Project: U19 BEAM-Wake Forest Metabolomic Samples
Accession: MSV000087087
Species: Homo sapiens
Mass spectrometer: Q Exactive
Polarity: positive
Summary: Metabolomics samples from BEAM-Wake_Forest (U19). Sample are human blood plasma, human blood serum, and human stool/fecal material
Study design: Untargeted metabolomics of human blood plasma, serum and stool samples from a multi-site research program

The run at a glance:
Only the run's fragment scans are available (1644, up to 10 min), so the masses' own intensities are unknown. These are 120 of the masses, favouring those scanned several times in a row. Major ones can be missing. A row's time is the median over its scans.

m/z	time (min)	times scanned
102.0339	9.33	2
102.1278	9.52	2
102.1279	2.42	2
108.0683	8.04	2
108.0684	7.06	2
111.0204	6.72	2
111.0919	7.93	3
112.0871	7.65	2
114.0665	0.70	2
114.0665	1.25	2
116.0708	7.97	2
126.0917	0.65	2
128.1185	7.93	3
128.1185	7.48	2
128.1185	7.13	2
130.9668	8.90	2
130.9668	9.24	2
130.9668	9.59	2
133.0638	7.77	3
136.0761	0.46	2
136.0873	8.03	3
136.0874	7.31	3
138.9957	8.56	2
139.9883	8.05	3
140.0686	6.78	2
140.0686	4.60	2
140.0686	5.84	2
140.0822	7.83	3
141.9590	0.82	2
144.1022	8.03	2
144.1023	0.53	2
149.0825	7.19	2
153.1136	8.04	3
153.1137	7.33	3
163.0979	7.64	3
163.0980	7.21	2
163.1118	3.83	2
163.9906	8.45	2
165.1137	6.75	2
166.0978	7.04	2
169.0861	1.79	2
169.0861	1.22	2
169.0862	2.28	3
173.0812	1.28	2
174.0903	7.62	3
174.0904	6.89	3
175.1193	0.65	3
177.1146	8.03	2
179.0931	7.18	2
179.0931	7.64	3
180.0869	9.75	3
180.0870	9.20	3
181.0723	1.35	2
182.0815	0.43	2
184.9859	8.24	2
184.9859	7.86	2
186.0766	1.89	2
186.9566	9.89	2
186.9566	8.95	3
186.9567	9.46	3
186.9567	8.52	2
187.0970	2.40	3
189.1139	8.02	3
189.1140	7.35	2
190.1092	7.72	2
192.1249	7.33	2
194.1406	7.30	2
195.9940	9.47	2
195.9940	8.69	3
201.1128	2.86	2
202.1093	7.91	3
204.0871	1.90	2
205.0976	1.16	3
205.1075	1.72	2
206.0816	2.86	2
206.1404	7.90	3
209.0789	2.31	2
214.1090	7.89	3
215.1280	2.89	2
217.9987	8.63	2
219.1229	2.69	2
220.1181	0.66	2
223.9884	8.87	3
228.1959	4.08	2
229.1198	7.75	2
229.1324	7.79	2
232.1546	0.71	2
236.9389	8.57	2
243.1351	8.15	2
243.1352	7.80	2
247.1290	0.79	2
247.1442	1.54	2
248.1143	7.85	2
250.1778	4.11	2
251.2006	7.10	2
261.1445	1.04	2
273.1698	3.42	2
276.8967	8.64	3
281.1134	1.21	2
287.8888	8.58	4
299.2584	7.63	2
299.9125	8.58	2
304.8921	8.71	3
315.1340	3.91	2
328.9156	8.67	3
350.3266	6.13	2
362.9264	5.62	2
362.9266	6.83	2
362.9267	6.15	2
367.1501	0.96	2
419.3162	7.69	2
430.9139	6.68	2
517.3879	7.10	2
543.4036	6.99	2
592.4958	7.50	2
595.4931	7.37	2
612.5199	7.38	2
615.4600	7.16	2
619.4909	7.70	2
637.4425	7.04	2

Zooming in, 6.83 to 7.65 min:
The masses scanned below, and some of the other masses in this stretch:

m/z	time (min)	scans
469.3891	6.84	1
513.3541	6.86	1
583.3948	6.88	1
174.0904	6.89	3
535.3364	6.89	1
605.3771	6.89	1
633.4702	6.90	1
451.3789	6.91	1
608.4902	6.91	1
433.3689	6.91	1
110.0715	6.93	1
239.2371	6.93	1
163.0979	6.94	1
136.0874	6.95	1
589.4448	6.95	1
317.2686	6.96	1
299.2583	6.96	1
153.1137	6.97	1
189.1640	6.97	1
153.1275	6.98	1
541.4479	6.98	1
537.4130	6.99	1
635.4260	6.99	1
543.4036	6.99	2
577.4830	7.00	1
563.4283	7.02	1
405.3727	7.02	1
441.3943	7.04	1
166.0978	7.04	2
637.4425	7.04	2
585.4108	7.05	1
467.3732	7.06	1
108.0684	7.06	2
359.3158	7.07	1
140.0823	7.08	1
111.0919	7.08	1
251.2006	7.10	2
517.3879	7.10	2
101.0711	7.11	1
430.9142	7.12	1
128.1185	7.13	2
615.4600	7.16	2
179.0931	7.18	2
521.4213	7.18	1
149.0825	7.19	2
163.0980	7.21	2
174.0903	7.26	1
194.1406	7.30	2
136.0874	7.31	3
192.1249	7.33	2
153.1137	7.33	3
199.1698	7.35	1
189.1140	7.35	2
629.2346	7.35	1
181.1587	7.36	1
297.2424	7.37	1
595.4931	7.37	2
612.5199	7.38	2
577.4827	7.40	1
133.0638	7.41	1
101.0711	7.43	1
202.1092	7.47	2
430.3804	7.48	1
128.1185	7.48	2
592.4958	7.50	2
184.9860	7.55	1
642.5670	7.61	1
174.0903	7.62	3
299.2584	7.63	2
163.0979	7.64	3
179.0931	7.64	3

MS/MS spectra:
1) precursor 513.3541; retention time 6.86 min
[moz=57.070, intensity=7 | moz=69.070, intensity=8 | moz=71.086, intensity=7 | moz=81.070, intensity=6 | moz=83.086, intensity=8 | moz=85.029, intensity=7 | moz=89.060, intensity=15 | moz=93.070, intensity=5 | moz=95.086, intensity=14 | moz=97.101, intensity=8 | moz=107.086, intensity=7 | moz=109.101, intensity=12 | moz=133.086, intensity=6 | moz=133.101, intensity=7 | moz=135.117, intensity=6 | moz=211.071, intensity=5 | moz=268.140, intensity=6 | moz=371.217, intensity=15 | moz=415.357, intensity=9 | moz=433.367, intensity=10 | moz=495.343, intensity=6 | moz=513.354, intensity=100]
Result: Ion formula probably C27H49N2O7+. A better scan would help confirm this.
Annotated peaks: m/z 513.354 C27H49N2O7+ (precursor); m/z 495.343 C27H47N2O6+ (H2O lost); m/z 371.217 C18H31N2O6+; m/z 268.140 C10H22NO7+; m/z 211.071 C9H11N2O4+; m/z 135.117 C10H15+; m/z 133.101 C10H13+; m/z 109.101 C8H13+; m/z 107.086 C8H11+; m/z 97.101 C7H13+; m/z 95.086 C7H11+; m/z 93.070 C7H9+; m/z 85.029 C4H5O2+; m/z 83.086 C6H11+; m/z 81.070 C6H9+; m/z 71.086 C5H11+; m/z 69.070 C5H9+; m/z 57.070 C4H9+

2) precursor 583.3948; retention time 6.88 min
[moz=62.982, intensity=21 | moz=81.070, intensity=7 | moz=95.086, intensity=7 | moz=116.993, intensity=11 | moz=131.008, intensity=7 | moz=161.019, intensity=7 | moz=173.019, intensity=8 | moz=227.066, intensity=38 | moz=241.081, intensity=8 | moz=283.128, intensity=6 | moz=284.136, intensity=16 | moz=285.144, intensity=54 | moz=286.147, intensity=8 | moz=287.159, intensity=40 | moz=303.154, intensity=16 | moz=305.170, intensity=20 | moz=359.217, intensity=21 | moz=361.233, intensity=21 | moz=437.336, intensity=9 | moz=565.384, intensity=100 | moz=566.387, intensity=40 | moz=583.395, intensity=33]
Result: Losses from the precursor: H2O to 565.384. Small ions: 95.086 C7H11+, 81.070 C6H9+.

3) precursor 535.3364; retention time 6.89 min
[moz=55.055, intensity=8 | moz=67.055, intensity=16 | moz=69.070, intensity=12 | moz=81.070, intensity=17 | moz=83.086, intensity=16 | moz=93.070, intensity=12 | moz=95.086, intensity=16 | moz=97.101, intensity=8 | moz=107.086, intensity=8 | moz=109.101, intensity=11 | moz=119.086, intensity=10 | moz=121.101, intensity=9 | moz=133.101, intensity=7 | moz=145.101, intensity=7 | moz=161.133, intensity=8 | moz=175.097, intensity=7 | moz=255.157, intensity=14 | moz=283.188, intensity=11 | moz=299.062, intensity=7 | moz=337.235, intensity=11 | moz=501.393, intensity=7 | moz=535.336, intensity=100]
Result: Ion formula probably C27H48N2NaO7+. This ion alone may not settle the call.
Annotated peaks: m/z 535.336 C27H48N2NaO7+ (precursor); m/z 283.188 C14H28NaO4+; m/z 255.157 C12H24NaO4+; m/z 175.097 C8H15O4+; m/z 161.133 C12H17+; m/z 145.101 C11H13+; m/z 133.101 C10H13+; m/z 121.101 C9H13+; m/z 119.086 C9H11+; m/z 109.101 C8H13+; m/z 107.086 C8H11+; m/z 97.101 C7H13+; m/z 95.086 C7H11+; m/z 93.070 C7H9+; m/z 83.086 C6H11+; m/z 81.070 C6H9+; m/z 69.070 C5H9+; m/z 67.055 C5H7+; m/z 55.055 C4H7+

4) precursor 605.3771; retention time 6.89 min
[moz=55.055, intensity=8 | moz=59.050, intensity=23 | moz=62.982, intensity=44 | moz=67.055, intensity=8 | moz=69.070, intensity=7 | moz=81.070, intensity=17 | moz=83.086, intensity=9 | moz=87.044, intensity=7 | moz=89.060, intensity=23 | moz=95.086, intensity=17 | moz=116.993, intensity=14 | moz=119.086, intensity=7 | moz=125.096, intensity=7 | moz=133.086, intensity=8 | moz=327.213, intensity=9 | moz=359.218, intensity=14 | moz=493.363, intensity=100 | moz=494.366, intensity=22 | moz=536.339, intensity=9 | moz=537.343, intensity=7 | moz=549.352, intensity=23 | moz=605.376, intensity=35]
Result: Small ions: 133.086 C6H13O3+, 125.096 C8H13O+, 119.086 C9H11+, 95.086 C7H11+, 89.060 C4H9O2+, 87.044 C4H7O2+, 83.086 C6H11+, 81.070 C6H9+, 69.070 C5H9+, 67.055 C5H7+, 59.050 C3H7O+, 55.055 C4H7+.

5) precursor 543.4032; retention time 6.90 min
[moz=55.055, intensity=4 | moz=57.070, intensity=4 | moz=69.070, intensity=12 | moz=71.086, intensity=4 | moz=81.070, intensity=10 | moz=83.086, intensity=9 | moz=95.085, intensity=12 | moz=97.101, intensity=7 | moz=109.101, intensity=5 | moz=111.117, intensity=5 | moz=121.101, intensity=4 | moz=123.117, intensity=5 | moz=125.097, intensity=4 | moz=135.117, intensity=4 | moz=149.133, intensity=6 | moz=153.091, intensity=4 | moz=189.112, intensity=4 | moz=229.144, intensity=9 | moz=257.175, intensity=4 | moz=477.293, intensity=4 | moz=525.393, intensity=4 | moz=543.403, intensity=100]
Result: Ion formula probably C34H55O5+. A better scan would help confirm this.
Annotated peaks: m/z 543.403 C34H55O5+ (precursor); m/z 525.393 C34H53O4+ (H2O lost); m/z 257.175 C14H25O4+; m/z 229.144 C12H21O4+; m/z 189.112 C9H17O4+; m/z 153.091 C9H13O2+; m/z 149.133 C11H17+; m/z 135.117 C10H15+; m/z 125.097 C8H13O+; m/z 123.117 C9H15+; m/z 121.101 C9H13+; m/z 111.117 C8H15+; m/z 109.101 C8H13+; m/z 97.101 C7H13+; m/z 95.085 C7H11+; m/z 83.086 C6H11+; m/z 81.070 C6H9+; m/z 71.086 C5H11+; m/z 69.070 C5H9+; m/z 57.070 C4H9+; m/z 55.055 C4H7+

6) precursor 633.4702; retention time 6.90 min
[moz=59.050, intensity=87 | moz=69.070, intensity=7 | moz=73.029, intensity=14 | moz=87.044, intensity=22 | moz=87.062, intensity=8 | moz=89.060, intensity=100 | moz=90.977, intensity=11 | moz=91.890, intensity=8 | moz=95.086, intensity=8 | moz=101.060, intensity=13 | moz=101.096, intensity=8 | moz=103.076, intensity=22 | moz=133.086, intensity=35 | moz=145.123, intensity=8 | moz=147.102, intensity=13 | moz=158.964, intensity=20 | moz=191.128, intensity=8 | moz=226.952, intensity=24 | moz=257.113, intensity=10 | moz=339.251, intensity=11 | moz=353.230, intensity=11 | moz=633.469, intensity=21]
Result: Ion formula probably C36H66NaO7+. This ion alone may not settle the call.
Annotated peaks: m/z 633.469 C36H66NaO7+ (precursor); m/z 353.230 C18H34NaO5+; m/z 339.251 C18H36NaO4+; m/z 191.128 C9H19O4+; m/z 147.102 C7H15O3+; m/z 145.123 C8H17O2+; m/z 103.076 C5H11O2+; m/z 101.096 C6H13O+; m/z 101.060 C5H9O2+; m/z 95.086 C7H11+; m/z 87.044 C4H7O2+; m/z 73.029 C3H5O2+; m/z 69.070 C5H9+; m/z 59.050 C3H7O+

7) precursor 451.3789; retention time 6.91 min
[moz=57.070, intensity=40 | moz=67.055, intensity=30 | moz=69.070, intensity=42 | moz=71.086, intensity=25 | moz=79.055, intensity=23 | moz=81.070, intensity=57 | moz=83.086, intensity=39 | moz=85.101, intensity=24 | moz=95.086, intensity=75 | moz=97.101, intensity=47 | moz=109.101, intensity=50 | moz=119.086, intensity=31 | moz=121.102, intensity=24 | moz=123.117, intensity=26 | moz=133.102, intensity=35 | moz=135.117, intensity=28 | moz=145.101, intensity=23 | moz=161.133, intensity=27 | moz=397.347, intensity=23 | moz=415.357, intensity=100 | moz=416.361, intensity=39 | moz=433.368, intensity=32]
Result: The ion is C28H51O4+.
Annotated peaks: m/z 433.368 C28H49O3+ (H2O lost); m/z 415.357 C28H47O2+ (2 H2O lost); m/z 397.347 C28H45O+ (3 H2O lost); m/z 161.133 C12H17+; m/z 145.101 C11H13+; m/z 135.117 C10H15+; m/z 133.102 C10H13+; m/z 123.117 C9H15+; m/z 121.102 C9H13+; m/z 119.086 C9H11+; m/z 109.101 C8H13+; m/z 97.101 C7H13+; m/z 95.086 C7H11+; m/z 85.101 C6H13+; m/z 83.086 C6H11+; m/z 81.070 C6H9+; m/z 79.055 C6H7+; m/z 71.086 C5H11+; m/z 69.070 C5H9+; m/z 67.055 C5H7+; m/z 57.070 C4H9+

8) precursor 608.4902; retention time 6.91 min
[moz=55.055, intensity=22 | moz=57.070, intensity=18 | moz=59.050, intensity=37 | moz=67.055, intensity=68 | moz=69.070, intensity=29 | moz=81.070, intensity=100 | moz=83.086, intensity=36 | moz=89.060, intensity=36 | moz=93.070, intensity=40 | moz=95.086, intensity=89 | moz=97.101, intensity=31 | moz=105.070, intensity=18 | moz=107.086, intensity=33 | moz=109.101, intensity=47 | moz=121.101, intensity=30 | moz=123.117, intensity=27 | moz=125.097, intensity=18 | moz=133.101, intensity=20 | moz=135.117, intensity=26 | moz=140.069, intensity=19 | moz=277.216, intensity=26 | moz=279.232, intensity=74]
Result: Small ions: 135.117 C10H15+, 133.101 C10H13+, 125.097 C8H13O+, 123.117 C9H15+, 121.101 C9H13+, 109.101 C8H13+, 107.086 C8H11+, 105.070 C8H9+, 97.101 C7H13+, 95.086 C7H11+, 93.070 C7H9+, 89.060 C4H9O2+, 83.086 C6H11+, 81.070 C6H9+, 69.070 C5H9+, 67.055 C5H7+, 59.050 C3H7O+, 57.070 C4H9+, 55.055 C4H7+.

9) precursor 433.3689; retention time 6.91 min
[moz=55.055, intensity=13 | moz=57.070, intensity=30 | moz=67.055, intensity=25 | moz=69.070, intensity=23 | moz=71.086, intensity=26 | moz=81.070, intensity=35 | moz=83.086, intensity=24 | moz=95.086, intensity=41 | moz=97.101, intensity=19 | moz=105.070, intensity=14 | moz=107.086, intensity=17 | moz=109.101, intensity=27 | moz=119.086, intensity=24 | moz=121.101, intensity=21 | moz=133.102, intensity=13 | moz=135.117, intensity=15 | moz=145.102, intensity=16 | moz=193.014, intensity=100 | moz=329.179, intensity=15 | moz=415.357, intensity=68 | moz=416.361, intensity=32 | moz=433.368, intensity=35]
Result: The ion is C28H49O3+.
Annotated peaks: m/z 433.368 C28H49O3+ (precursor); m/z 415.357 C28H47O2+ (H2O lost); m/z 145.102 C11H13+; m/z 135.117 C10H15+; m/z 133.102 C10H13+; m/z 121.101 C9H13+; m/z 119.086 C9H11+; m/z 109.101 C8H13+; m/z 107.086 C8H11+; m/z 105.070 C8H9+; m/z 97.101 C7H13+; m/z 95.086 C7H11+; m/z 83.086 C6H11+; m/z 81.070 C6H9+; m/z 71.086 C5H11+; m/z 69.070 C5H9+; m/z 67.055 C5H7+; m/z 57.070 C4H9+; m/z 55.055 C4H7+

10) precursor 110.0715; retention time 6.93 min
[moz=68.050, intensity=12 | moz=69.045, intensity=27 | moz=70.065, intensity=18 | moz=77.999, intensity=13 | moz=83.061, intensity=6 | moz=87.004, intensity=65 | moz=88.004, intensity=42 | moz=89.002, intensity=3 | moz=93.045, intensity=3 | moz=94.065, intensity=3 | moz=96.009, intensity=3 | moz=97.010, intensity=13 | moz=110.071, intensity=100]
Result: The ion is C5H8N3+. A better scan would help confirm this.

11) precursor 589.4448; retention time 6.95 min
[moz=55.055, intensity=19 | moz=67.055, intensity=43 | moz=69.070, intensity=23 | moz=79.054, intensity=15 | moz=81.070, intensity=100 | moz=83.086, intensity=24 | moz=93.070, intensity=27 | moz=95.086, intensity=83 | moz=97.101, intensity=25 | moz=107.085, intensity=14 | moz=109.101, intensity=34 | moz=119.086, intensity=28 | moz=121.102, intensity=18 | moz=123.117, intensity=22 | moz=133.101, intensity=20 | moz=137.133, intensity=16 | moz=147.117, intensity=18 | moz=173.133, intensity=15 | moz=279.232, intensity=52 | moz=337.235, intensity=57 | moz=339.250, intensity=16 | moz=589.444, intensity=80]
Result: Small ions: 173.133 C13H17+, 147.117 C11H15+, 137.133 C10H17+, 133.101 C10H13+, 123.117 C9H15+, 121.102 C9H13+, 119.086 C9H11+, 109.101 C8H13+, 107.085 C8H11+, 97.101 C7H13+, 95.086 C7H11+, 93.070 C7H9+, 83.086 C6H11+, 81.070 C6H9+, 79.054 C6H7+, 69.070 C5H9+, 67.055 C5H7+, 55.055 C4H7+.

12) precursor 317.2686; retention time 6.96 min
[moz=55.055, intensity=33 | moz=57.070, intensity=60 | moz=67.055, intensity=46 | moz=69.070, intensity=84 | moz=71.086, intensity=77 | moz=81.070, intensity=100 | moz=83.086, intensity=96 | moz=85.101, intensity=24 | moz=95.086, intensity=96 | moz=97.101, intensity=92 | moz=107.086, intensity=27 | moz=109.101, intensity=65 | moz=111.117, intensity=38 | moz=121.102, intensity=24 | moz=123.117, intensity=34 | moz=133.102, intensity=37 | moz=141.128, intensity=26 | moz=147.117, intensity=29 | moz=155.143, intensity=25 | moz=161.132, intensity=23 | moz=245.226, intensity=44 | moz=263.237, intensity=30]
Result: Formula C18H36O4, ion [M+H]+. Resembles 9,10-Dihydroxystearic acid (CCCCCCCCC(O)C(O)CCCCCCCC(=O)O) but not peak for peak; possibly an isomer. Chain isomers are possible.
Annotated peaks: m/z 263.237 C18H31O+ (3 H2O lost); m/z 109.101 C8H13+; m/z 97.101 C7H13+; m/z 95.086 C7H11+; m/z 83.086 C6H11+; m/z 81.070 C6H9+; m/z 71.086 C5H11+; m/z 69.070 C5H9+; m/z 67.055 C5H7+; m/z 57.070 C4H9+; m/z 55.055 C4H7+

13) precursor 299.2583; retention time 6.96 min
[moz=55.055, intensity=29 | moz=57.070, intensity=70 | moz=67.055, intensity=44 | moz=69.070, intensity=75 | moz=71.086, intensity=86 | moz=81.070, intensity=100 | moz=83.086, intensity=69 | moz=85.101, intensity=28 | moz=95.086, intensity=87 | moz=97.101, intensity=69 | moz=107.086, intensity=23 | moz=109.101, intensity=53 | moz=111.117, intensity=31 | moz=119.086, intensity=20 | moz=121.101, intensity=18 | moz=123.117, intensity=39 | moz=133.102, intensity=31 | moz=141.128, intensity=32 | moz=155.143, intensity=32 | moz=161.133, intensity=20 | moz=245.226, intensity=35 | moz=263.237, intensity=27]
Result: Comes out with scan 12, and together they fit one molecule, C18H36O4, as [M+H]+ there and [M+H-H2O]+ here. So this ion is probably C18H35O3+.
Annotated peaks: m/z 263.237 C18H31O+ (2 H2O lost); m/z 245.226 C18H29+ (3 H2O lost); m/z 161.133 C12H17+; m/z 155.143 C10H19O+; m/z 141.128 C9H17O+; m/z 133.102 C10H13+; m/z 123.117 C9H15+; m/z 121.101 C9H13+; m/z 119.086 C9H11+; m/z 111.117 C8H15+; m/z 109.101 C8H13+; m/z 107.086 C8H11+; m/z 97.101 C7H13+; m/z 95.086 C7H11+; m/z 85.101 C6H13+; m/z 83.086 C6H11+; m/z 81.070 C6H9+; m/z 71.086 C5H11+; m/z 69.070 C5H9+; m/z 67.055 C5H7+; m/z 57.070 C4H9+; m/z 55.055 C4H7+

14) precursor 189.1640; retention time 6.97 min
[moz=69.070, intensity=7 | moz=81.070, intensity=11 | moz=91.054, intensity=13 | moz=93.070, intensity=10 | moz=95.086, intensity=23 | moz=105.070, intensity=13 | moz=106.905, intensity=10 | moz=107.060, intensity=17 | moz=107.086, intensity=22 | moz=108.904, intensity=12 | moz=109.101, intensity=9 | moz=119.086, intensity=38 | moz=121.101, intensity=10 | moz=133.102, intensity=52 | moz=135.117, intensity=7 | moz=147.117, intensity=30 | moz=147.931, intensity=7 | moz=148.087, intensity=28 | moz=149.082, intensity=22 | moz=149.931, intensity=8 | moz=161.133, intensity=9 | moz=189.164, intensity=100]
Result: The ion is C14H21+.
Annotated peaks: m/z 189.164 C14H21+ (precursor); m/z 161.133 C12H17+ (C2H4 lost); m/z 147.117 C11H15+ (C3H6 lost); m/z 135.117 C10H15+ (C4H6 lost); m/z 133.102 C10H13+ (C4H8 lost); m/z 121.101 C9H13+ (C5H8 lost); m/z 119.086 C9H11+ (C5H10 lost); m/z 109.101 C8H13+ (C6H8 lost); m/z 107.086 C8H11+ (C6H10 lost); m/z 105.070 C8H9+ (C6H12 lost); m/z 95.086 C7H11+ (C7H10 lost); m/z 93.070 C7H9+ (C7H12 lost); m/z 91.054 C7H7+ (C7H14 lost); m/z 81.070 C6H9+; m/z 69.070 C5H9+

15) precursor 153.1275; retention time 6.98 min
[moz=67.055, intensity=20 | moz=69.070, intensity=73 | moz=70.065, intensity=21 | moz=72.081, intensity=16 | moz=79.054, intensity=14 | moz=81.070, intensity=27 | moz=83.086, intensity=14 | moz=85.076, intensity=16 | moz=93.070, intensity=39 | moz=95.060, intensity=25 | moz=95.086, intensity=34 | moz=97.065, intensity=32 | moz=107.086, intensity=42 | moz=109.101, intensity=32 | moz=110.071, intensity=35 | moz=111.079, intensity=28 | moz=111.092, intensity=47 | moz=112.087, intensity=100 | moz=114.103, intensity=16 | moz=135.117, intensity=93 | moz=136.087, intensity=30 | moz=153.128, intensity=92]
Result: Losses from the precursor: H2O to 135.117, C2H6O to 107.086, C4H8 to 97.065. Small ions: 135.117 C10H15+, 114.103 C5H12N3+, 112.087 C5H10N3+, 111.092 C6H11N2+, 110.071 C5H8N3+, 109.101 C8H13+, 107.086 C8H11+, 97.065 C6H9O+, 95.086 C7H11+, 95.060 C5H7N2+, 93.070 C7H9+, 85.076 C4H9N2+, 83.086 C6H11+, 81.070 C6H9+, 79.054 C6H7+, 69.070 C5H9+, 67.055 C5H7+.

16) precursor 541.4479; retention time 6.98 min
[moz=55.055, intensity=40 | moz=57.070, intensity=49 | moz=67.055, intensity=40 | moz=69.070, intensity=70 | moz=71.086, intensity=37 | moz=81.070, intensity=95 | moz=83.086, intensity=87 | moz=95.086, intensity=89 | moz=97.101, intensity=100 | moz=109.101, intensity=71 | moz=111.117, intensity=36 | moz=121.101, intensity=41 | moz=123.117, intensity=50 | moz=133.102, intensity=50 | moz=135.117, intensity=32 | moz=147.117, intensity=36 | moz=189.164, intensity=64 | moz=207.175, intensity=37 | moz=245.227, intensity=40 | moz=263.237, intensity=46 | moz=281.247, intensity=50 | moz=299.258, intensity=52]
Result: Ion formula probably C32H61O6+. This ion alone may not settle the call.
Annotated peaks: m/z 299.258 C18H35O3+; m/z 281.247 C18H33O2+; m/z 263.237 C18H31O+; m/z 245.227 C18H29+; m/z 207.175 C14H23O+; m/z 189.164 C14H21+; m/z 147.117 C11H15+; m/z 135.117 C10H15+; m/z 133.102 C10H13+; m/z 123.117 C9H15+; m/z 121.101 C9H13+; m/z 111.117 C8H15+; m/z 109.101 C8H13+; m/z 97.101 C7H13+; m/z 95.086 C7H11+; m/z 83.086 C6H11+; m/z 81.070 C6H9+; m/z 71.086 C5H11+; m/z 69.070 C5H9+; m/z 67.055 C5H7+; m/z 57.070 C4H9+; m/z 55.055 C4H7+

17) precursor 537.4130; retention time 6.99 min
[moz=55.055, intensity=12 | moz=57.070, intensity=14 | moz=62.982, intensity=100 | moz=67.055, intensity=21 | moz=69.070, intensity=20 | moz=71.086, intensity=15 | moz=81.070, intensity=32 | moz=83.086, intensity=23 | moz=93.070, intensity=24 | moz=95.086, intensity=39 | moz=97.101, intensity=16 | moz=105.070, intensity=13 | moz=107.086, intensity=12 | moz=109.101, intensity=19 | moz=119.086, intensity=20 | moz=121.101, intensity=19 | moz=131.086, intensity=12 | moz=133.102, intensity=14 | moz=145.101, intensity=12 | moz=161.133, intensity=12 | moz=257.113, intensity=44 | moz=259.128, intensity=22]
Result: Small ions: 161.133 C12H17+, 145.101 C11H13+, 133.102 C10H13+, 131.086 C10H11+, 121.101 C9H13+, 119.086 C9H11+, 109.101 C8H13+, 107.086 C8H11+, 105.070 C8H9+, 97.101 C7H13+, 95.086 C7H11+, 93.070 C7H9+, 83.086 C6H11+, 81.070 C6H9+, 71.086 C5H11+, 69.070 C5H9+, 67.055 C5H7+, 57.070 C4H9+, 55.055 C4H7+.

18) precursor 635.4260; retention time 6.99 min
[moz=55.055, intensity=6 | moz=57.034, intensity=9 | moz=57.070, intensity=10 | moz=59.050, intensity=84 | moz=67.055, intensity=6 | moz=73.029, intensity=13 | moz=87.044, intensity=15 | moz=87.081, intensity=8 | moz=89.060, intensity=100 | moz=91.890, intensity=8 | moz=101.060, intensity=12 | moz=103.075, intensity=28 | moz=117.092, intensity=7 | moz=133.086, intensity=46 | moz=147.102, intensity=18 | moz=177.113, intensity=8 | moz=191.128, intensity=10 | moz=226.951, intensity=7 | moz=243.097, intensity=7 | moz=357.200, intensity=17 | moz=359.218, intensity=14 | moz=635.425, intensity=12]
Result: Small ions: 147.102 C7H15O3+, 133.086 C6H13O3+, 117.092 C6H13O2+, 103.075 C5H11O2+, 101.060 C5H9O2+, 89.060 C4H9O2+, 87.081 C5H11O+, 87.044 C4H7O2+, 73.029 C3H5O2+, 67.055 C5H7+, 59.050 C3H7O+.

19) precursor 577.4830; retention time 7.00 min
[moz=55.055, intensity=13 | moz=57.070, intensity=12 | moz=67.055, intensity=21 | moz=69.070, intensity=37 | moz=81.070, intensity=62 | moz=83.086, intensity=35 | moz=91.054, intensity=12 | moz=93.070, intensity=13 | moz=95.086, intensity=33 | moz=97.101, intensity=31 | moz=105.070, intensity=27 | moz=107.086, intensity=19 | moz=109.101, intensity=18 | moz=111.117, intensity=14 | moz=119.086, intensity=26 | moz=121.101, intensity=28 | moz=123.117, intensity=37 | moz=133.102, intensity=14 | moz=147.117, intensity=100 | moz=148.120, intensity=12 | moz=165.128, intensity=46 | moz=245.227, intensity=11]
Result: Ion formula probably C36H65O5+. This spectrum alone may not be enough to confirm it.
Annotated peaks: m/z 245.227 C18H29+; m/z 165.128 C11H17O+; m/z 147.117 C11H15+; m/z 133.102 C10H13+; m/z 123.117 C9H15+; m/z 121.101 C9H13+; m/z 119.086 C9H11+; m/z 111.117 C8H15+; m/z 109.101 C8H13+; m/z 107.086 C8H11+; m/z 105.070 C8H9+; m/z 97.101 C7H13+; m/z 95.086 C7H11+; m/z 93.070 C7H9+; m/z 91.054 C7H7+; m/z 83.086 C6H11+; m/z 81.070 C6H9+; m/z 69.070 C5H9+; m/z 67.055 C5H7+; m/z 57.070 C4H9+; m/z 55.055 C4H7+

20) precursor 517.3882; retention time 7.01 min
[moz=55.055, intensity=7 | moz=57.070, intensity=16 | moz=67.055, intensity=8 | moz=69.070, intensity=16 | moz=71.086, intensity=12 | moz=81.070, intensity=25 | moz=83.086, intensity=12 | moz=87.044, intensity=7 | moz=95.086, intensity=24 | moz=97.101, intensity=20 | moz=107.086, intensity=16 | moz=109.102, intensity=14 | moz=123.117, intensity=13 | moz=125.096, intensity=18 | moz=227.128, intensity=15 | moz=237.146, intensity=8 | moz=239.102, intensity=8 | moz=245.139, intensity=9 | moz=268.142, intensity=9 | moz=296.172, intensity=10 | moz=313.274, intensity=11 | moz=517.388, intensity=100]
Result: Ion formula probably C32H53O5+. A better scan would help confirm this.
Annotated peaks: m/z 517.388 C32H53O5+ (precursor); m/z 313.274 C19H37O3+; m/z 245.139 C12H21O5+; m/z 227.128 C12H19O4+; m/z 125.096 C8H13O+; m/z 123.117 C9H15+; m/z 109.102 C8H13+; m/z 107.086 C8H11+; m/z 97.101 C7H13+; m/z 95.086 C7H11+; m/z 87.044 C4H7O2+; m/z 83.086 C6H11+; m/z 81.070 C6H9+; m/z 71.086 C5H11+; m/z 69.070 C5H9+; m/z 67.055 C5H7+; m/z 57.070 C4H9+; m/z 55.055 C4H7+

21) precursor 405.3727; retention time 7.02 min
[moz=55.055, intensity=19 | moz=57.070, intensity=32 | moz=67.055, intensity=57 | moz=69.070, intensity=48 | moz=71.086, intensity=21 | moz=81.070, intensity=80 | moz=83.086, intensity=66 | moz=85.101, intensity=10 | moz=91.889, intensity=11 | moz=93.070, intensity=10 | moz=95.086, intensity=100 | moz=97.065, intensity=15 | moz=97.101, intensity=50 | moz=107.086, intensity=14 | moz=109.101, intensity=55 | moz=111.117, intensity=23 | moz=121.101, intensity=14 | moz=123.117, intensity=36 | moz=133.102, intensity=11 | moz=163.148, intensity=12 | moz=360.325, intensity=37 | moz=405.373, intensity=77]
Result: The ion is C27H49O2+.
Annotated peaks: m/z 405.373 C27H49O2+ (precursor); m/z 163.148 C12H19+; m/z 133.102 C10H13+; m/z 123.117 C9H15+; m/z 121.101 C9H13+; m/z 111.117 C8H15+; m/z 109.101 C8H13+; m/z 107.086 C8H11+; m/z 97.101 C7H13+; m/z 97.065 C6H9O+; m/z 95.086 C7H11+; m/z 93.070 C7H9+; m/z 85.101 C6H13+; m/z 83.086 C6H11+; m/z 81.070 C6H9+; m/z 71.086 C5H11+; m/z 69.070 C5H9+; m/z 67.055 C5H7+; m/z 57.070 C4H9+; m/z 55.055 C4H7+

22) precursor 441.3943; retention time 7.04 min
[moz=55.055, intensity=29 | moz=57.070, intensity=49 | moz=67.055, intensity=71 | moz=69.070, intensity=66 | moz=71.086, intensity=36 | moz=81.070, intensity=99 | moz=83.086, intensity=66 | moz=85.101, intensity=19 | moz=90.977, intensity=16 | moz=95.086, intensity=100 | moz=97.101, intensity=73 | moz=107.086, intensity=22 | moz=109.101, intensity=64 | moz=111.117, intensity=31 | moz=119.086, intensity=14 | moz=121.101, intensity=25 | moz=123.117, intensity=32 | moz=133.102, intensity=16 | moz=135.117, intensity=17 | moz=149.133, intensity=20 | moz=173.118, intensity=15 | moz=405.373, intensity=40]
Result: Likely formula C27H52O4 ([M+H]+, ion C27H53O4+).
Annotated peaks: m/z 405.373 C27H49O2+ (2 H2O lost); m/z 173.118 C9H17O3+; m/z 149.133 C11H17+; m/z 135.117 C10H15+; m/z 133.102 C10H13+; m/z 123.117 C9H15+; m/z 121.101 C9H13+; m/z 119.086 C9H11+; m/z 111.117 C8H15+; m/z 109.101 C8H13+; m/z 107.086 C8H11+; m/z 97.101 C7H13+; m/z 95.086 C7H11+; m/z 85.101 C6H13+; m/z 83.086 C6H11+; m/z 81.070 C6H9+; m/z 71.086 C5H11+; m/z 69.070 C5H9+; m/z 67.055 C5H7+; m/z 57.070 C4H9+; m/z 55.055 C4H7+

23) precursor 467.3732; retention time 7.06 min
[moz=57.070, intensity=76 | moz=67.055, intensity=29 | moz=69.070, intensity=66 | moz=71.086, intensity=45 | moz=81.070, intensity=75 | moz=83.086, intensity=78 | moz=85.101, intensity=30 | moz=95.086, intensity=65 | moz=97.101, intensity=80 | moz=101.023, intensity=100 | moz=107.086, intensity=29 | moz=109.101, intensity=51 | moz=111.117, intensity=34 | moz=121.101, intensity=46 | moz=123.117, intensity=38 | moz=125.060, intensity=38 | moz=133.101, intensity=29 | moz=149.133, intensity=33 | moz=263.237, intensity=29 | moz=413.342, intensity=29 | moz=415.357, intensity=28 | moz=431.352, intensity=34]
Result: Ion formula probably C28H51O5+.
Annotated peaks: m/z 431.352 C28H47O3+ (2 H2O lost); m/z 413.342 C28H45O2+ (3 H2O lost); m/z 263.237 C18H31O+; m/z 149.133 C11H17+; m/z 133.101 C10H13+; m/z 125.060 C7H9O2+; m/z 123.117 C9H15+; m/z 121.101 C9H13+; m/z 111.117 C8H15+; m/z 109.101 C8H13+; m/z 107.086 C8H11+; m/z 101.023 C4H5O3+; m/z 97.101 C7H13+; m/z 95.086 C7H11+; m/z 85.101 C6H13+; m/z 83.086 C6H11+; m/z 81.070 C6H9+; m/z 71.086 C5H11+; m/z 69.070 C5H9+; m/z 67.055 C5H7+; m/z 57.070 C4H9+

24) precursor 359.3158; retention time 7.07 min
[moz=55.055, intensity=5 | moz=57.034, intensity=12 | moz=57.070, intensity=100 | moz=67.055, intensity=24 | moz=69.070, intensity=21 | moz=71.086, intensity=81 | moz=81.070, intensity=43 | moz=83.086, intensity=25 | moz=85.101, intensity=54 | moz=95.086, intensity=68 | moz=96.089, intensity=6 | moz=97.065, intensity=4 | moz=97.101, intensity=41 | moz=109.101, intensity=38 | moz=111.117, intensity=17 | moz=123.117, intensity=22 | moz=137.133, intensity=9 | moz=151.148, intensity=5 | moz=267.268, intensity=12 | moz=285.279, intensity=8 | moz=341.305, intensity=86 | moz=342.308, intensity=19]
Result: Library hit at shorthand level: MG 18:0 | C21H42O4 | [M+H]+.
Annotated peaks: m/z 341.305 C21H41O3+ (H2O lost); m/z 285.279 C18H37O2+ (C3H6O2 lost); m/z 267.268 C18H35O+ (C3H8O3 lost); m/z 151.148 C11H19+; m/z 137.133 C10H17+; m/z 123.117 C9H15+; m/z 111.117 C8H15+; m/z 109.101 C8H13+; m/z 97.101 C7H13+; m/z 95.086 C7H11+; m/z 85.101 C6H13+; m/z 83.086 C6H11+; m/z 81.070 C6H9+; m/z 71.086 C5H11+; m/z 69.070 C5H9+; m/z 67.055 C5H7+; m/z 57.070 C4H9+; m/z 57.034 C3H5O+; m/z 55.055 C4H7+

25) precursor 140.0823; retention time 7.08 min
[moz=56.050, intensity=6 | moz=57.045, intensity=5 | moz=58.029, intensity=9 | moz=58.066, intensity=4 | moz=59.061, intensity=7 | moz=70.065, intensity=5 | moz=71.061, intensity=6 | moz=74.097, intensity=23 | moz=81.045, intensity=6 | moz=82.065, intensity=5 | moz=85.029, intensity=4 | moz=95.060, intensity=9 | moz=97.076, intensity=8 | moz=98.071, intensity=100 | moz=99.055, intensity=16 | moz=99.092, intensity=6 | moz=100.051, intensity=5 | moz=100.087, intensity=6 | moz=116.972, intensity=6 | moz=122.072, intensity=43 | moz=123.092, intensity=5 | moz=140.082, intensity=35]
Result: Likely formula C6H9N3O ([M+H]+, ion C6H10N3O+).
Annotated peaks: m/z 140.082 C6H10N3O+ (precursor); m/z 122.072 C6H8N3+ (H2O lost); m/z 100.051 C3H6N3O+ (C3H4 lost); m/z 99.055 C4H7N2O+ (C2H3N lost); m/z 98.071 C4H8N3+ (C2H2O lost); m/z 97.076 C5H9N2+ (HNCO lost); m/z 95.060 C5H7N2+ (CH3NO lost); m/z 82.065 C5H8N+ (CH2N2O lost); m/z 81.045 C4H5N2+ (C2H5NO lost); m/z 71.061 C3H7N2+ (C3H3NO lost); m/z 70.065 C4H8N+ (C2H2N2O lost); m/z 59.061 C2H7N2+ (C4H3NO lost); m/z 58.066 C3H8N+ (C3H2N2O lost); m/z 58.029 C2H4NO+ (C4H6N2 lost); m/z 57.045 C2H5N2+ (C4H5NO lost); m/z 56.050 C3H6N+ (C3H4N2O lost)

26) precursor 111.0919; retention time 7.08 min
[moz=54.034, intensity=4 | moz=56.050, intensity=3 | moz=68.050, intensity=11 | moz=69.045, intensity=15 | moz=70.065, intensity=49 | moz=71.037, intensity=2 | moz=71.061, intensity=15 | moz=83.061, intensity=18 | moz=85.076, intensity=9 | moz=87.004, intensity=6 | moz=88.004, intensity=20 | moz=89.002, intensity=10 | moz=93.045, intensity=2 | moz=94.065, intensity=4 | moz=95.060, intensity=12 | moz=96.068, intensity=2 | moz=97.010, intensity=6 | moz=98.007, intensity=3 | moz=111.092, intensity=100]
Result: The ion is C6H11N2+.
Annotated peaks: m/z 111.092 C6H11N2+ (precursor); m/z 95.060 C5H7N2+ (CH4 lost); m/z 94.065 C6H8N+ (NH3 lost); m/z 85.076 C4H9N2+ (C2H2 lost); m/z 83.061 C4H7N2+ (C2H4 lost); m/z 71.061 C3H7N2+ (C3H4 lost); m/z 70.065 C4H8N+ (C2H3N lost); m/z 69.045 C3H5N2+ (C3H6 lost); m/z 68.050 C4H6N+ (C2H5N lost); m/z 56.050 C3H6N+ (C3H5N lost); m/z 54.034 C3H4N+ (C3H7N lost)

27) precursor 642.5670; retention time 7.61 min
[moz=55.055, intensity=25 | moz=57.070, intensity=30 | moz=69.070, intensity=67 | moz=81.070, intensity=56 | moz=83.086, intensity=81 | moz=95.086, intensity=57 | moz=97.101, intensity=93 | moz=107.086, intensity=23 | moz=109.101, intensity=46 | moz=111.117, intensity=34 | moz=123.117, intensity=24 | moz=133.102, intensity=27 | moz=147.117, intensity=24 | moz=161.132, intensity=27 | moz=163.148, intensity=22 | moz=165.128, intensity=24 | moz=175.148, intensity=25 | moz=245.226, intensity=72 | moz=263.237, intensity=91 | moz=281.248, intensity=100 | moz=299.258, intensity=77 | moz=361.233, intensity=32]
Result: Ion formula probably C38H76NO6+.
Annotated peaks: m/z 299.258 C18H35O3+; m/z 281.248 C18H33O2+; m/z 263.237 C18H31O+; m/z 245.226 C18H29+; m/z 175.148 C13H19+; m/z 165.128 C11H17O+; m/z 163.148 C12H19+; m/z 161.132 C12H17+; m/z 147.117 C11H15+; m/z 133.102 C10H13+; m/z 123.117 C9H15+; m/z 111.117 C8H15+; m/z 109.101 C8H13+; m/z 107.086 C8H11+; m/z 97.101 C7H13+; m/z 95.086 C7H11+; m/z 83.086 C6H11+; m/z 81.070 C6H9+; m/z 69.070 C5H9+; m/z 57.070 C4H9+; m/z 55.055 C4H7+

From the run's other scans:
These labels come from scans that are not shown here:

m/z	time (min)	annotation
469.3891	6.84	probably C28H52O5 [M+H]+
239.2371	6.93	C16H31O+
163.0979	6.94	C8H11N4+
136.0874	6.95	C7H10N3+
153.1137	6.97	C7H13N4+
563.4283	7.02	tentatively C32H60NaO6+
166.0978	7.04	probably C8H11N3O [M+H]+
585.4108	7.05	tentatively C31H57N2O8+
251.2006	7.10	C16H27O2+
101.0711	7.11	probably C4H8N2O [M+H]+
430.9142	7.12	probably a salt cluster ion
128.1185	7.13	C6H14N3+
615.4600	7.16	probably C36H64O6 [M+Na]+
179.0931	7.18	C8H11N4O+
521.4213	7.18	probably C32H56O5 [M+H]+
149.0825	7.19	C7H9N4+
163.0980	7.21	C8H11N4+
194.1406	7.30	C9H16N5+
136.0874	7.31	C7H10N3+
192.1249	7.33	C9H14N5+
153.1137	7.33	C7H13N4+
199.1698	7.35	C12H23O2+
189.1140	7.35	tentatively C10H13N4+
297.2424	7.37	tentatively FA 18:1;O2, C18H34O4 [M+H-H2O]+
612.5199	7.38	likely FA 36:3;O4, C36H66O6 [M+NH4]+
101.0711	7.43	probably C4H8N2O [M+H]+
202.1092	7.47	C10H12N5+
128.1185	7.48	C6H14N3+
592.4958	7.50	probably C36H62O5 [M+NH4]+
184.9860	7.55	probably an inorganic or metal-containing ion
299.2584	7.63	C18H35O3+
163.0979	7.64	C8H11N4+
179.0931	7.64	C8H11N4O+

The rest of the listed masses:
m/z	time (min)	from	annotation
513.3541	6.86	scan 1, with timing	tentatively C27H49N2O7+, though it may just be [M+2Na-H]+ of the molecule that gives 469.3891 (C28H52O5)
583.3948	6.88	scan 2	unknown
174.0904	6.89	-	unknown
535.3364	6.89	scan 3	tentatively C27H48N2NaO7+
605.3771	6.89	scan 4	unknown
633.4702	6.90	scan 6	tentatively C36H66NaO7+
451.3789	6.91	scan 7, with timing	probably [M+H-H2O]+ of the molecule that gives 469.3891 (C28H52O5)
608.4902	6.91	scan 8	unknown
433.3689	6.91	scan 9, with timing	probably [M+H-2H2O]+ of the molecule that gives 469.3891 (C28H52O5)
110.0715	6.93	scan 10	probably C5H8N3+
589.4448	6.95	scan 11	unknown
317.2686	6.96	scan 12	tentatively 9,10-Dihydroxystearic acid or an isomer, C18H36O4 [M+H]+
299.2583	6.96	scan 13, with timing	probably [M+H-H2O]+ of the molecule that gives 317.2686 (tentatively 9,10-Dihydroxystearic acid or an isomer)
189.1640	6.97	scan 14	C14H21+
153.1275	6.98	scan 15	unknown
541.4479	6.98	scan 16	tentatively C32H61O6+
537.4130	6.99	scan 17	unknown
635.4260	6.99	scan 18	unknown
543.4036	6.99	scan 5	tentatively C34H55O5+
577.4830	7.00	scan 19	tentatively C36H65O5+
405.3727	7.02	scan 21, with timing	probably [M+H-2H2O]+ of the molecule that gives 441.3943 (C27H52O4)
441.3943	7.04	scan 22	probably C27H52O4 [M+H]+
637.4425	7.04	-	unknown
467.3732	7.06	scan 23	tentatively C28H51O5+
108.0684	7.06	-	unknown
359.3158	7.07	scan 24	putatively MG 18:0, C21H42O4 [M+H]+
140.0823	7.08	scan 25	probably C6H9N3O [M+H]+
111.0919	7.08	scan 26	C6H11N2+
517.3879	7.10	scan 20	tentatively C32H53O5+
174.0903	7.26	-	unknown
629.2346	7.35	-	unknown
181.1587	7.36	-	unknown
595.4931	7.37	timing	probably [M+H]+ of the molecule that gives 612.5199 (likely FA 36:3;O4)
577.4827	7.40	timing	probably [M+H-H2O]+ of the molecule that gives 612.5199 (likely FA 36:3;O4)
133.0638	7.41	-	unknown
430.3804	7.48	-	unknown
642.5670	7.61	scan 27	tentatively C38H76NO6+
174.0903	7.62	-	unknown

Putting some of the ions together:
- At 6.84 min, 3 masses probably come from one molecule, C28H52O5: 469.3891 [M+H]+, 451.3789 [M+H-H2O]+ and 433.3689 [M+H-2H2O]+.
- At 6.96 min, 2 masses probably come from one molecule, tentatively 9,10-Dihydroxystearic acid or an isomer (C18H36O4): 317.2686 [M+H]+ and 299.2583 [M+H-H2O]+.
- At 7.04 min, 2 masses probably come from one molecule, C27H52O4: 441.3943 [M+H]+ and 405.3727 [M+H-2H2O]+.
- At 7.38 min, 3 masses probably come from one molecule, likely FA 36:3;O4 (C36H66O6): 612.5199 [M+NH4]+, 595.4931 [M+H]+ and 577.4827 [M+H-H2O]+.